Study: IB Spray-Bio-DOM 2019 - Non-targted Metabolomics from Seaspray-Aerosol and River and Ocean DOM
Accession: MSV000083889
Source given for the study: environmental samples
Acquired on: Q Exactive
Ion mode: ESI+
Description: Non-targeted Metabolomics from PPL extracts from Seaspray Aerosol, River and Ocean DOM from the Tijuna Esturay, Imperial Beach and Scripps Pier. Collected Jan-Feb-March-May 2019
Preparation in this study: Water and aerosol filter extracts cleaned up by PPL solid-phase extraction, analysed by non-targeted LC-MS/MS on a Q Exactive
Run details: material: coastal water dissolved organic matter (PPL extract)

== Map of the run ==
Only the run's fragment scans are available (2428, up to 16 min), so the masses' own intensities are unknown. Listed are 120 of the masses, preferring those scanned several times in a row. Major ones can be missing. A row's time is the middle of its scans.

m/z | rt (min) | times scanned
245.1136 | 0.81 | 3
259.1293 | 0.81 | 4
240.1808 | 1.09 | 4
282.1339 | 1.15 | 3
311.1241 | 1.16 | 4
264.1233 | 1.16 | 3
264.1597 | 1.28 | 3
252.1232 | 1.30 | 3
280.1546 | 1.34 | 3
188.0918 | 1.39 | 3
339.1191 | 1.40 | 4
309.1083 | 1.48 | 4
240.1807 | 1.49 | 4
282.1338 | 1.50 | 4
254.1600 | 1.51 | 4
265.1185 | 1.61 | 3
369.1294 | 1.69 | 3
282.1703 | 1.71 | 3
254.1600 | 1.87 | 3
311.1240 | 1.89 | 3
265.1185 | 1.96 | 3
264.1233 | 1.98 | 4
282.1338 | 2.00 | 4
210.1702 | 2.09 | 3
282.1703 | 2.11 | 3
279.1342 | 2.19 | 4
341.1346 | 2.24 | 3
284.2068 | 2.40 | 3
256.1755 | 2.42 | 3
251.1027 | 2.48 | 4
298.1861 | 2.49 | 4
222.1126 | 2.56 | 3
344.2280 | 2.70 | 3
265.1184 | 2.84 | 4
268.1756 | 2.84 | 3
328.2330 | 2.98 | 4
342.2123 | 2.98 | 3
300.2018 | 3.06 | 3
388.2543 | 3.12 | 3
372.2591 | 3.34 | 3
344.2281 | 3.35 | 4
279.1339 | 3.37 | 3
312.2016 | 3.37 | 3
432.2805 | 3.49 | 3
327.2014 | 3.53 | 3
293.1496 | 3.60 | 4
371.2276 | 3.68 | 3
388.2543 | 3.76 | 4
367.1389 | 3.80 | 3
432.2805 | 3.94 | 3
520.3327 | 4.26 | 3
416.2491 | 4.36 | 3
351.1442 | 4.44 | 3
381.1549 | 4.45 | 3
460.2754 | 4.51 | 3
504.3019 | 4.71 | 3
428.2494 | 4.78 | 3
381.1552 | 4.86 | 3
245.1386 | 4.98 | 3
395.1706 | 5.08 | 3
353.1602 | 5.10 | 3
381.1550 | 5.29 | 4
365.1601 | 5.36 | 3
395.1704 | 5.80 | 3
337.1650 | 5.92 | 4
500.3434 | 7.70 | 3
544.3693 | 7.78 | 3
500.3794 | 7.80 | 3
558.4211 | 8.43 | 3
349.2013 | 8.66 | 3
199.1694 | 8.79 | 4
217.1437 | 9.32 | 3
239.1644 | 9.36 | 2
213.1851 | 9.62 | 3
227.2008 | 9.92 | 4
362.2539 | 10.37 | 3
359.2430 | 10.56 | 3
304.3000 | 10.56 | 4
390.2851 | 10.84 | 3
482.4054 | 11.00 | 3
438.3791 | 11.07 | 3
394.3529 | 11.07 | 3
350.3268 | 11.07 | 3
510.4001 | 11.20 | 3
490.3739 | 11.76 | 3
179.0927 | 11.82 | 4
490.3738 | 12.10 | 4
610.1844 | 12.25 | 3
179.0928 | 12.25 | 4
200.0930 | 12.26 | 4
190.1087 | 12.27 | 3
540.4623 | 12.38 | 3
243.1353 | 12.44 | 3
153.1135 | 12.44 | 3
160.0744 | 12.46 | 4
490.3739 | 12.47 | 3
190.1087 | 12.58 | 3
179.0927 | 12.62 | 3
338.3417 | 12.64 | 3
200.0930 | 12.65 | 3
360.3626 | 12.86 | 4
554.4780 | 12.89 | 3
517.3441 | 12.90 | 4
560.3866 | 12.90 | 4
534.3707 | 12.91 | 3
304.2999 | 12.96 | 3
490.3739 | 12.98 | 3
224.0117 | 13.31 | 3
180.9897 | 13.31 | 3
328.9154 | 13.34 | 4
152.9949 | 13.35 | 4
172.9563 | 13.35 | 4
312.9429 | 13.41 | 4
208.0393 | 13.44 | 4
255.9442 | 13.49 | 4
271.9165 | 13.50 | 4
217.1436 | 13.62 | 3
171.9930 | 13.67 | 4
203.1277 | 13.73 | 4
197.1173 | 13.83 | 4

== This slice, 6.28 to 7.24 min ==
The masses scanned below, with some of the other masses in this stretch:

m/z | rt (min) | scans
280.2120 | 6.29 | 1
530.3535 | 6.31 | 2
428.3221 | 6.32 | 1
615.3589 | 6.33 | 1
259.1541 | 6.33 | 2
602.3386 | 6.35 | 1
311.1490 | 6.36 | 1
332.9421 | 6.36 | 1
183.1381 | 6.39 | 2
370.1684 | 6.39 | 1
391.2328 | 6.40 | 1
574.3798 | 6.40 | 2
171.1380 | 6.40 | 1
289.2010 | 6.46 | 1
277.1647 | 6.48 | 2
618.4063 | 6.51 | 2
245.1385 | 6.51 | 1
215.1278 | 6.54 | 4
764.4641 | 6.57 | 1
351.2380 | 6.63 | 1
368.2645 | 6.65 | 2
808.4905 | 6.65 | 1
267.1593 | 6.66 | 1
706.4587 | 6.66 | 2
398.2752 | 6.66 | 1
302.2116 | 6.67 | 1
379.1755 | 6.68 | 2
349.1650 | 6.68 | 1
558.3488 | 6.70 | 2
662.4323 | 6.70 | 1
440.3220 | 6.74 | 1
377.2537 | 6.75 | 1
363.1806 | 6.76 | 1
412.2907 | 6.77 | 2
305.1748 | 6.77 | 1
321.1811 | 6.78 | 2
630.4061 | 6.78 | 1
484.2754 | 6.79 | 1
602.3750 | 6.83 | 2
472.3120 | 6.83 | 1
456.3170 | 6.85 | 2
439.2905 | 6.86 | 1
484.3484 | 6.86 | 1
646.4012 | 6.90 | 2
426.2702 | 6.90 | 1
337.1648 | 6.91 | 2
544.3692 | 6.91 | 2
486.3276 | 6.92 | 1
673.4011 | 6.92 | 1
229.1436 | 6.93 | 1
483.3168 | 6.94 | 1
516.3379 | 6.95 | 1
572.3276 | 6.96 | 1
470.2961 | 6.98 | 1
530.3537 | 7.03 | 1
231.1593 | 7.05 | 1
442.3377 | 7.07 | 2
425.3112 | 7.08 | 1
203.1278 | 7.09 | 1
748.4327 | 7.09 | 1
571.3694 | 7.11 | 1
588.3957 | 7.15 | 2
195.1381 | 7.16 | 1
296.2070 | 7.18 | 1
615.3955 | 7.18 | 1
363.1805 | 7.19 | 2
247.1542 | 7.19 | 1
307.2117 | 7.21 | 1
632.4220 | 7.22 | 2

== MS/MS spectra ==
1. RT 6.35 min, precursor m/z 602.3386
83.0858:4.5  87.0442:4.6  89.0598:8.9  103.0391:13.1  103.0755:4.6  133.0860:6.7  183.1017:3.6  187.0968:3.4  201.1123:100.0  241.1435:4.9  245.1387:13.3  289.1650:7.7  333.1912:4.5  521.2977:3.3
Assigned ions: 245.1387 C12H21O5+, 201.1123 C10H17O4+. Likely formula C26H48O14 ([M+NH4]+, ion C26H52NO14+). (p = 0.96).
Structure candidates for C26H48O14 [M+NH4]+, most likely first:
0.16 O=C(O)CCCCCCC(=O)OCCOCCOCCOCCOCCOCCOCCOCCOCC(=O)O (in silico)
0.84 other

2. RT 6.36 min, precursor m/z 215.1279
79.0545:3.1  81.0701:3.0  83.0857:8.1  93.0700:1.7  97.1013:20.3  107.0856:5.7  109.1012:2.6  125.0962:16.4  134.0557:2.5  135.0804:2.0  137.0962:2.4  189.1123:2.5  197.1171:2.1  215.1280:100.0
Fragments: 125.0962 C8H13O+, 107.0856 C8H11+, 97.1013 C7H13+, 83.0857 C6H11+, 81.0701 C6H9+, 79.0545 C6H7+. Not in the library, but it fragments like Azelaic acid (O=C(O)CCCCCCCC(=O)O) offset by +26.0157 = +C2H2. So [M+H]+ of C11H18O4. The formula is firmer than the structure.

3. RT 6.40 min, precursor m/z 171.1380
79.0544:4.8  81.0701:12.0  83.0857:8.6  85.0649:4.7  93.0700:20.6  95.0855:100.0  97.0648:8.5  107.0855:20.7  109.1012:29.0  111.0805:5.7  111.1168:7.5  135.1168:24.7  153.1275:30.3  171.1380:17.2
Fragments: 153.1275 C10H17O+, 109.1012 C8H13+, 95.0855 C7H11+. Likely formula C10H18O2 ([M+H]+, ion C10H19O2+). (p = 0.99).
Structure candidates for C10H18O2 [M+H]+, most likely first:
0.11 3-propan-2-ylheptane-2,6-dione, CC(=O)CCC(C(C)=O)C(C)C
0.08 delta-Decalactone, CCCCCC1CCCC(=O)O1
0.04 decane-2,9-dione, CC(=O)CCCCCCC(C)=O
0.77 other

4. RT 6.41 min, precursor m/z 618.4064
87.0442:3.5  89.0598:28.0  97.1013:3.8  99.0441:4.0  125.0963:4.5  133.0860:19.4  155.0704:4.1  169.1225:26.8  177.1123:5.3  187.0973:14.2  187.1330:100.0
Fragment formulas: 187.1330 C10H19O3+, 89.0598 C4H9O2+. Likely formula C28H56O13 ([M+NH4]+, ion C28H60NO13+). (p = 0.98). Class: Fatty Acyls.
Structure candidates for C28H56O13 [M+NH4]+, most likely first:
0.16 O=C(CCCCCCCO)OCCOCCOCCOCCOCCOCCOCCOCCOCCOCCO (in silico)
0.04 CCCCCC(O)CC(=O)OCCOCCOCCOCCOCCOCCOCCOCCOCCOCCO (in silico)
0.80 other

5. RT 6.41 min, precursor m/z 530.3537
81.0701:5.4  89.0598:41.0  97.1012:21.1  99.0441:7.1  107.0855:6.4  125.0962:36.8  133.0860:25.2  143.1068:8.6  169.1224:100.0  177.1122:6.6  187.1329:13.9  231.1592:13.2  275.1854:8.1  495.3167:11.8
Peaks explained: 169.1224 C10H17O2+, 125.0962 C8H13O+, 97.1012 C7H13+, 89.0598 C4H9O2+. Likely formula C24H48O11 ([M+NH4]+, ion C24H52NO11+). (p = 0.99)

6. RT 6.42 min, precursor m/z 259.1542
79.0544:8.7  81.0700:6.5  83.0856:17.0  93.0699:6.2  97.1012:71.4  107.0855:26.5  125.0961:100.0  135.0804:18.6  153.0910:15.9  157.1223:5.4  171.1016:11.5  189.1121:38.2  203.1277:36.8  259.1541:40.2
Assigned product ions: 203.1277 C10H19O4+, 125.0961 C8H13O+, 107.0855 C8H11+, 97.1012 C7H13+. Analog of Diethyl 2-methyl-3-oxosuccinate (CCOC(=O)C(=O)C(C)C(=O)OCC); mass difference +56.0626, +C4H8. Ion C13H23O5+, neutral C13H22O5. The link is tentative.

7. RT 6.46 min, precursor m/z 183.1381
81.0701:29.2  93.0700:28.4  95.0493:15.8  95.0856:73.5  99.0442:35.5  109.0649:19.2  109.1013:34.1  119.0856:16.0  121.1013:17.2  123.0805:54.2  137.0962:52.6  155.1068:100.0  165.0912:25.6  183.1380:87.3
Peaks explained: 155.1068 C9H15O2+, 137.0962 C9H13O+, 123.0805 C8H11O+, 109.1013 C8H13+, 99.0442 C5H7O2+, 95.0856 C7H11+. Ion formula C11H19O2+; adduct and structure open. (p = 1.00)

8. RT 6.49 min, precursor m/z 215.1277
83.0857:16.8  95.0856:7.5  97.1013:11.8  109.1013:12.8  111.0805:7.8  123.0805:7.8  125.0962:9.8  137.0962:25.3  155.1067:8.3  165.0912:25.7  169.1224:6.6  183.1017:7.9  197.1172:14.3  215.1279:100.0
Assigned product ions: 165.0912 C10H13O2+, 137.0962 C9H13O+, 83.0857 C6H11+. Ion formula C11H19O4+; adduct and structure open. (p = 1.00)

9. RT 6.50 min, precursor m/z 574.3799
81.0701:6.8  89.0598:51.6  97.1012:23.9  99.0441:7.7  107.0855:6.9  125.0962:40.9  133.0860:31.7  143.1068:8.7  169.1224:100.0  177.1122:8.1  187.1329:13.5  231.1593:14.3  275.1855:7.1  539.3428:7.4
Fragment formulas: 169.1224 C10H17O2+, 125.0962 C8H13O+, 97.1012 C7H13+, 89.0598 C4H9O2+. Likely formula C26H52O12 ([M+NH4]+, ion C26H56NO12+). (p = 0.99)

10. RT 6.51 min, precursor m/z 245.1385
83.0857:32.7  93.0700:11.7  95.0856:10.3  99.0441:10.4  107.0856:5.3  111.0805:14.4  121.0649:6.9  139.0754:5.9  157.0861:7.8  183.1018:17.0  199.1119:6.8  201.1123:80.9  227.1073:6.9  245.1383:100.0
Fragments: 201.1123 C10H17O4+, 83.0857 C6H11+. Ion formula C12H21O5+; adduct and structure open. May be an in-source fragment. (p = 0.97)

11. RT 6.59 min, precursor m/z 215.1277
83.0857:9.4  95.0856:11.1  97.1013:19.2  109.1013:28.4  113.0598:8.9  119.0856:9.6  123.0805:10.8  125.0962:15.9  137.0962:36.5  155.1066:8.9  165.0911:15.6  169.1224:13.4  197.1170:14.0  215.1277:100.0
Fragments: 197.1170 C11H17O3+, 165.0911 C10H13O2+, 137.0962 C9H13O+, 125.0962 C8H13O+, 109.1013 C8H13+, 97.1013 C7H13+. Ion formula C11H19O4+; adduct and structure open. (p = 1.00)

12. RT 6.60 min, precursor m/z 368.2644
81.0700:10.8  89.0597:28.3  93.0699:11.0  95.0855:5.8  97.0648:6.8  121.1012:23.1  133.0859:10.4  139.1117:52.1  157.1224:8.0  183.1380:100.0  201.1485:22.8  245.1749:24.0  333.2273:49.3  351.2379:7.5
Fragment formulas: 183.1380 C11H19O2+, 139.1117 C9H15O+. Likely formula C17H34O7 ([M+NH4]+, ion C17H38NO7+). (p = 1.00)

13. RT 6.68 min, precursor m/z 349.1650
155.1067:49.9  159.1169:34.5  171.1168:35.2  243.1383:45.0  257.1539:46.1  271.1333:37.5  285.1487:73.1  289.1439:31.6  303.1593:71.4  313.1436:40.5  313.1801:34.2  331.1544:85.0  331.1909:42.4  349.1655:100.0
Assigned product ions: 331.1544 C19H23O5+, 303.1593 C18H23O4+, 285.1487 C18H21O3+, 155.1067 C9H15O2+. Likely formula C19H24O6 ([M+H]+, ion C19H25O6+). (p = 0.86)

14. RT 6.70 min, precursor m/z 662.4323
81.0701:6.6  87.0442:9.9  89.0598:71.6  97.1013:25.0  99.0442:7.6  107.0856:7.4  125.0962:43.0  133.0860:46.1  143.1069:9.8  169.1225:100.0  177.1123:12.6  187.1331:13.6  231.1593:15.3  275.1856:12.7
Peaks explained: 169.1225 C10H17O2+, 89.0598 C4H9O2+. Likely formula C30H60O14 ([M+NH4]+, ion C30H64NO14+). (p = 0.98)

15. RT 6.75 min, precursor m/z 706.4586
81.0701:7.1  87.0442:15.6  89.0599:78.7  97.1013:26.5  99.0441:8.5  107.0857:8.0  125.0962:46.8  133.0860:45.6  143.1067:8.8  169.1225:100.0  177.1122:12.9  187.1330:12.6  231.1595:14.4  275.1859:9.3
Fragments: 231.1595 C12H23O4+, 169.1225 C10H17O2+, 125.0962 C8H13O+, 97.1013 C7H13+, 89.0599 C4H9O2+, 87.0442 C4H7O2+. Likely formula C32H64O15 ([M+NH4]+, ion C32H68NO15+). (p = 0.95)

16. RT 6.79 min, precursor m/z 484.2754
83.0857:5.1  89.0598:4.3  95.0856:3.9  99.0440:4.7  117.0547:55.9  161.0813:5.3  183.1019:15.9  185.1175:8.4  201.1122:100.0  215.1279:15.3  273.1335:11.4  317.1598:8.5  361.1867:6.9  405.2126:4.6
Fragments: 215.1279 C11H19O4+, 201.1122 C10H17O4+, 183.1019 C10H15O3+, 117.0547 C5H9O3+. Likely formula C21H38O11 ([M+NH4]+, ion C21H42NO11+). (p = 0.94)

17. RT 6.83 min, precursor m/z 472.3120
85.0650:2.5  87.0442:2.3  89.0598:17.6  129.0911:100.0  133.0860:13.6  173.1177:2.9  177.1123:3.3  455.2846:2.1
Fragments: 129.0911 C7H13O2+, 89.0598 C4H9O2+. Likely formula C21H42O10 ([M+NH4]+, ion C21H46NO10+). (p = 0.99)

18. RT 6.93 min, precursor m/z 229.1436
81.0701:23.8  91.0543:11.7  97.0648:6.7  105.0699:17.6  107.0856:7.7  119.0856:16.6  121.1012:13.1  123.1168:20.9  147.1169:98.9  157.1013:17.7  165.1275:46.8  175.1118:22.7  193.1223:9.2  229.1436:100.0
Fragments: 175.1118 C12H15O+, 165.1275 C11H17O+, 147.1169 C11H15+, 81.0701 C6H9+. Tentative: FA 12:2;O2 (C12H20O4, [M+H]+). Compound class: fatty acid.

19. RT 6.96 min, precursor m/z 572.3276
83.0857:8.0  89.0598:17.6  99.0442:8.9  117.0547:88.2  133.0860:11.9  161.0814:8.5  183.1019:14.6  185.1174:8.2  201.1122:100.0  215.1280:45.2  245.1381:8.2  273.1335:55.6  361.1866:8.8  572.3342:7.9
Likely formula C25H46O13 ([M+NH4]+, ion C25H50NO13+). (p = 0.87) Class: Carboxylic acids and derivatives. A better scan would help confirm this.

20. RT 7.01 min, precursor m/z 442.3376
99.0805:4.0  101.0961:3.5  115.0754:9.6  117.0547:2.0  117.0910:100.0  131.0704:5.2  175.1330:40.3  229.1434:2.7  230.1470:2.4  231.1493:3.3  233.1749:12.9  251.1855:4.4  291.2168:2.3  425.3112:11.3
Assigned product ions: 425.3112 C21H45O8+, 233.1749 C12H25O4+, 175.1330 C9H19O3+, 117.0910 C6H13O2+. [M+NH4]+ of C21H44O8; best candidate, uncertain: PPG (7), CC(O)COC(C)COC(C)COC(C)COC(C)COC(C)COC(C)CO. (p = 0.67). Class: Organooxygen compounds.
Structure candidates for C21H44O8 [M+NH4]+, most likely first:
0.67 PPG (7), CC(O)COC(C)COC(C)COC(C)COC(C)COC(C)COC(C)CO
0.04 CC(O)COCC(C)OCC(C)OCC(C)OCC(C)OCC(C)OCC(C)O
0.29 other

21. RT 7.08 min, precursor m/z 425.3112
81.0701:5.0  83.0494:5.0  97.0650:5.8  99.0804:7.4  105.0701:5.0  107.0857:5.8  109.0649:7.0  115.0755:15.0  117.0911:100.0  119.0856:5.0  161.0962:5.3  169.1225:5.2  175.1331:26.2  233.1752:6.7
Appears at about the same time as scan 20, and together they fit one molecule, C21H44O8, as [M+NH4]+ there and [M+H]+ here. Fragments: 175.1331 C9H19O3+, 117.0911 C6H13O2+. Likely PPG (7), CC(O)COC(C)COC(C)COC(C)COC(C)COC(C)COC(C)CO or a close isomer (C21H44O8, [M+H]+). (p = 0.80). Class: Organooxygen compounds.
Structure candidates for C21H44O8 [M+H]+, most likely first:
0.29 PPG (7), CC(O)COC(C)COC(C)COC(C)COC(C)COC(C)COC(C)CO
0.05 CC(O)COCC(C)OCC(C)OCC(C)OCC(C)OCC(C)OCC(C)O
0.04 OCCCOCCCOCCCOCCCOCCCOCCCOCCCO
0.62 other

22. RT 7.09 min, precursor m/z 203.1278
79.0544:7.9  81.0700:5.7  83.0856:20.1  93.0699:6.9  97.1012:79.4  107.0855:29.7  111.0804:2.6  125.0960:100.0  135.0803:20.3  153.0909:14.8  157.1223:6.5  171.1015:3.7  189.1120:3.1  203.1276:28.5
Tentatively COC(=O)CCCCCCCC(=O)O or a related isomer (C10H18O4, [M+H]+). (p = 0.52).
Structure candidates for C10H18O4 [M+H]+, most likely first:
0.39 COC(=O)CCCCCCCC(=O)O
0.09 Sebacic acid, O=C(O)CCCCCCCCC(=O)O
0.52 other

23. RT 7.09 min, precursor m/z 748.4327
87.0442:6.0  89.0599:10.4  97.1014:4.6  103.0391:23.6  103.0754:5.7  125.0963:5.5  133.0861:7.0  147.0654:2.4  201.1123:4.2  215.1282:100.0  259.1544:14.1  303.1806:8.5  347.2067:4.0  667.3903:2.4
Peaks explained: 303.1806 C15H27O6+, 259.1544 C13H23O5+, 215.1282 C11H19O4+, 103.0391 C4H7O3+, 89.0599 C4H9O2+, 87.0442 C4H7O2+. Likely formula C33H62O17 ([M+NH4]+, ion C33H66NO17+). (p = 0.93). Class: Carboxylic acids and derivatives.
Structure candidates for C33H62O17 [M+NH4]+, most likely first:
0.21 O=C(O)CCCCCCCC(=O)OCCOCCOCCOCCOCCOCCOCCOCCOCCOCCOCCOCC(=O)O (in silico)
0.79 other

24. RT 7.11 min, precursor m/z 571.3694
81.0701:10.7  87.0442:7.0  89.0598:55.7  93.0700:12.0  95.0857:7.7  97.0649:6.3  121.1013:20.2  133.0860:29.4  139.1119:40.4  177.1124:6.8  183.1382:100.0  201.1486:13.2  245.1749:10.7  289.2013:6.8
Fragments: 183.1382 C11H19O2+, 89.0598 C4H9O2+. Ion formula C27H55O12+; adduct and structure open. (p = 0.99) Class: Fatty Acyls.

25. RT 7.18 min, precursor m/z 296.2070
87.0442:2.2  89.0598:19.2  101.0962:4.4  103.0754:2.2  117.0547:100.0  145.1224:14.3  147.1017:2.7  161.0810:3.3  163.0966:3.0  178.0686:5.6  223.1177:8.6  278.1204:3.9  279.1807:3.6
Fragment formulas: 223.1177 C9H19O6+, 145.1224 C8H17O2+, 117.0547 C5H9O3+, 101.0962 C6H13O+, 89.0598 C4H9O2+. [M+NH4]+ of C13H26O6; best candidate, uncertain: methyl 2-[2-[2-(2-butoxyethoxy)ethoxy]ethoxy]acetate, CCCCOCCOCCOCCOCC(=O)OC. (p = 0.66).
Structure candidates for C13H26O6 [M+NH4]+, most likely first:
0.66 methyl 2-[2-[2-(2-butoxyethoxy)ethoxy]ethoxy]acetate, CCCCOCCOCCOCCOCC(=O)OC
0.34 other

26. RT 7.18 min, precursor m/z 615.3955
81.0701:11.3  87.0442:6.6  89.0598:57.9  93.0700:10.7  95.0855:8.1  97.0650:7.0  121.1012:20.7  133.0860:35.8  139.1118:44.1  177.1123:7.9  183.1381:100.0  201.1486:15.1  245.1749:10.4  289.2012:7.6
Assigned product ions: 201.1486 C11H21O3+, 183.1381 C11H19O2+, 139.1118 C9H15O+, 121.1012 C9H13+, 89.0598 C4H9O2+, 81.0701 C6H9+. Ion formula C29H59O13+; adduct and structure open. (p = 0.98)

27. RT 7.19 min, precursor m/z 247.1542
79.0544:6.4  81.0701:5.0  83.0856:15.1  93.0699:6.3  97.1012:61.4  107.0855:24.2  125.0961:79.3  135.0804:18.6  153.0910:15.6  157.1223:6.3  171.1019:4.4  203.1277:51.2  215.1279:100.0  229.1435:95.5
Fragment formulas: 229.1435 C12H21O4+, 215.1279 C11H19O4+, 125.0961 C8H13O+, 97.1012 C7H13+. Likely formula C12H22O5 ([M+H]+, ion C12H23O5+). (p = 1.00).
Structure candidates for C12H22O5 [M+H]+, most likely first:
0.16 9-(3-hydroxypropoxy)-9-oxononanoic acid, O=C(O)CCCCCCCC(=O)OCCCO
0.12 COC(=O)CCCCCCCC(=O)OCCO (in silico)
0.09 9-(2-methoxyethoxy)-9-oxononanoic acid, COCCOC(=O)CCCCCCCC(=O)O
0.63 other

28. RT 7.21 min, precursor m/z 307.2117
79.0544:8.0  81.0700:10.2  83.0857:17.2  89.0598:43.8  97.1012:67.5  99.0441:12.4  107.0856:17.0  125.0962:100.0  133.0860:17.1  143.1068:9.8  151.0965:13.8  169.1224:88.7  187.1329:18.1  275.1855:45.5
Assigned product ions: 275.1855 C14H27O5+, 125.0962 C8H13O+, 97.1012 C7H13+. Likely formula C15H30O6 ([M+H]+, ion C15H31O6+). (p = 1.00). Class: Fatty Acyls.
Structure candidates for C15H30O6 [M+H]+, most likely first:
0.07 COCCCCCCCC(=O)OCCOCCOCCO (in silico)
0.03 COC(=O)CCCCCCCOCCOCCOCCO (in silico)
0.90 other

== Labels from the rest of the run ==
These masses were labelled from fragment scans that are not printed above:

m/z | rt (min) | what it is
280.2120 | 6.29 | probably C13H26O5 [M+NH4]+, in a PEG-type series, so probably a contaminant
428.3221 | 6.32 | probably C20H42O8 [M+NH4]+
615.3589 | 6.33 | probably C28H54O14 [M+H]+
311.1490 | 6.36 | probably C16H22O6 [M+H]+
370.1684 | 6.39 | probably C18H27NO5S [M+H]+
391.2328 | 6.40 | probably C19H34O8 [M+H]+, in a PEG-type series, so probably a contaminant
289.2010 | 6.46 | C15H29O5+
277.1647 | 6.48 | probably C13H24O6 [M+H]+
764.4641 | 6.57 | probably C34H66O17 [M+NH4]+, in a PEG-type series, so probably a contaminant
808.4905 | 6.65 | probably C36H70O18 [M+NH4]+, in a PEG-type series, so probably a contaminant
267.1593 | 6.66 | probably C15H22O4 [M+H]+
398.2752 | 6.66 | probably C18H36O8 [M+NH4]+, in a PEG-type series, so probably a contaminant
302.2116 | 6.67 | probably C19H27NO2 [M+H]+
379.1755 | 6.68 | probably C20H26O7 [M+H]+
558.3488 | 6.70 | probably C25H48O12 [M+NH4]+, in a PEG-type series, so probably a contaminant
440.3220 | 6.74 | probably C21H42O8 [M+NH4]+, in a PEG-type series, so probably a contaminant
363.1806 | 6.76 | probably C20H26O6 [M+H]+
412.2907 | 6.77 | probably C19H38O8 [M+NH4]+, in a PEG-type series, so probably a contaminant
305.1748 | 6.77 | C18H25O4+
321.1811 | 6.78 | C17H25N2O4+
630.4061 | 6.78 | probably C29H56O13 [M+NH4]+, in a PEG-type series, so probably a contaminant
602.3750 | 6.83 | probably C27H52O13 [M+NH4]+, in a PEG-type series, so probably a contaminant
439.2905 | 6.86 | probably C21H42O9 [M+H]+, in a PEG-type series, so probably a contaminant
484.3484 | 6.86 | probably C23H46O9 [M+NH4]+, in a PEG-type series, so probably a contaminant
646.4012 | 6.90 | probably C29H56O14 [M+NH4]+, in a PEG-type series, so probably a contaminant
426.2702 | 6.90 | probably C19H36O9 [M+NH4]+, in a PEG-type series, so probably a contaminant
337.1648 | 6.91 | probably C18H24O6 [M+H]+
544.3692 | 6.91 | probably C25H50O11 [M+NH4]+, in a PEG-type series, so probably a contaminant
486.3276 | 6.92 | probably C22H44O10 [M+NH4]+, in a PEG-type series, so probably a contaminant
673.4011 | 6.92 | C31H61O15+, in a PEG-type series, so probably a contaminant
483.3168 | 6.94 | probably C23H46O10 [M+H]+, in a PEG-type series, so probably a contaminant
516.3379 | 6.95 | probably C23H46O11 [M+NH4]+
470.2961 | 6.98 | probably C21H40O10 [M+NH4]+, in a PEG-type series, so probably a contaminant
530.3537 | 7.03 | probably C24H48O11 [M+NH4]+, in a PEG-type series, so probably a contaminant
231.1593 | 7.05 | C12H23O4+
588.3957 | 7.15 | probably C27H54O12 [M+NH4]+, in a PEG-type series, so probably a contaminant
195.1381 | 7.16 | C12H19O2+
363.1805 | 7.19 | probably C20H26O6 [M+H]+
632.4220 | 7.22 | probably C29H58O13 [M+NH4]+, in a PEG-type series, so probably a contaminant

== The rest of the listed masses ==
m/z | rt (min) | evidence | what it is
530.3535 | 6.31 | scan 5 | probably C24H48O11 [M+NH4]+, in a PEG-type series, so probably a contaminant
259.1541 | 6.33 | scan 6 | C13H23O5+, in a PEG-type series, so probably a contaminant
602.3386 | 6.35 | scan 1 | probably C26H48O14 [M+NH4]+
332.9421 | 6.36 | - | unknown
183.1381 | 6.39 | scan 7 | C11H19O2+
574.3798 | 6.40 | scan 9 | probably C26H52O12 [M+NH4]+, in a PEG-type series, so probably a contaminant
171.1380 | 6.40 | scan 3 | probably C10H18O2 [M+H]+
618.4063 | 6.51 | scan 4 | probably C28H56O13 [M+NH4]+, in a PEG-type series, so probably a contaminant
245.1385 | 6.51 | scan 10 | C12H21O5+
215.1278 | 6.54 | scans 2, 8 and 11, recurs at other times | probably C11H18O4 [M+H]+ (perhaps background, or a peak's tail)
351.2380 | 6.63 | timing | probably [M+H]+ of the molecule that gives 368.2645 (C17H34O7), in a PEG-type series, so probably a contaminant
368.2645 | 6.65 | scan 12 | probably C17H34O7 [M+NH4]+, in a PEG-type series, so probably a contaminant
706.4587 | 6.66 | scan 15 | probably C32H64O15 [M+NH4]+, in a PEG-type series, so probably a contaminant
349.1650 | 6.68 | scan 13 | probably C19H24O6 [M+H]+
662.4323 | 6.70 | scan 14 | probably C30H60O14 [M+NH4]+, in a PEG-type series, so probably a contaminant
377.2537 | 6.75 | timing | probably [M+H-H2O]+ of the molecule that gives 412.2907 (C19H38O8), in a PEG-type series, so probably a contaminant
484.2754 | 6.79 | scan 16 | probably C21H38O11 [M+NH4]+
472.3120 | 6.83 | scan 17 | probably C21H42O10 [M+NH4]+
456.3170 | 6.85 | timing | probably [M+NH4]+ of the molecule that gives 439.2905 (C21H42O9), in a PEG-type series, so probably a contaminant
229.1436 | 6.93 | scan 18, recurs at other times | tentatively FA 12:2;O2 or an isomer, C12H20O4 [M+H]+ (perhaps background, or a peak's tail)
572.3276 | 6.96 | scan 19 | probably C25H46O13 [M+NH4]+
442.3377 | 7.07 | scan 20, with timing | probably [M+NH4]+ of the molecule that gives 425.3112 (likely PPG (7) or an isomer), usually a lab contaminant
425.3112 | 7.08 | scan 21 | likely PPG (7) or an isomer, C21H44O8 [M+H]+, usually a lab contaminant
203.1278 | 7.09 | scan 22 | tentatively COC(=O)CCCCCCCC(=O)O or an isomer, C10H18O4 [M+H]+
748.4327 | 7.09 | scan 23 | probably C33H62O17 [M+NH4]+
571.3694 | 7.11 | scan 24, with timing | probably [M+H]+ of the molecule that gives 588.3957 (C27H54O12), in a PEG-type series, so probably a contaminant
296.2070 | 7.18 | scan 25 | tentatively methyl 2-[2-[2-(2-butoxyethoxy)ethoxy]ethoxy]acetate, C13H26O6 [M+NH4]+, usually a lab contaminant
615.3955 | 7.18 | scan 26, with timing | probably [M+H]+ of the molecule that gives 632.4220 (C29H58O13), in a PEG-type series, so probably a contaminant
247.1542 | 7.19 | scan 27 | probably C12H22O5 [M+H]+
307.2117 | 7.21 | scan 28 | probably C15H30O6 [M+H]+, in a PEG-type series, so probably a contaminant

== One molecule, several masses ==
- At 6.65 min, 2 masses probably come from one molecule, C17H34O7, in a PEG-type series, so probably a contaminant: 368.2645 [M+NH4]+ and 351.2380 [M+H]+.
- At 6.77 min, 2 masses probably come from one molecule, C19H38O8, in a PEG-type series, so probably a contaminant: 412.2907 [M+NH4]+ and 377.2537 [M+H-H2O]+.
- At 6.86 min, 2 masses probably come from one molecule, C21H42O9, in a PEG-type series, so probably a contaminant: 439.2905 [M+H]+ and 456.3170 [M+NH4]+.
- At 7.08 min, 2 masses probably come from one molecule, likely PPG (7) or an isomer (C21H44O8), usually a lab contaminant: 425.3112 [M+H]+ and 442.3377 [M+NH4]+.
- At 7.15 min, 2 masses probably come from one molecule, C27H54O12, in a PEG-type series, so probably a contaminant: 588.3957 [M+NH4]+ and 571.3694 [M+H]+.
- At 7.22 min, 2 masses probably come from one molecule, C29H58O13, in a PEG-type series, so probably a contaminant: 632.4220 [M+NH4]+ and 615.3955 [M+H]+.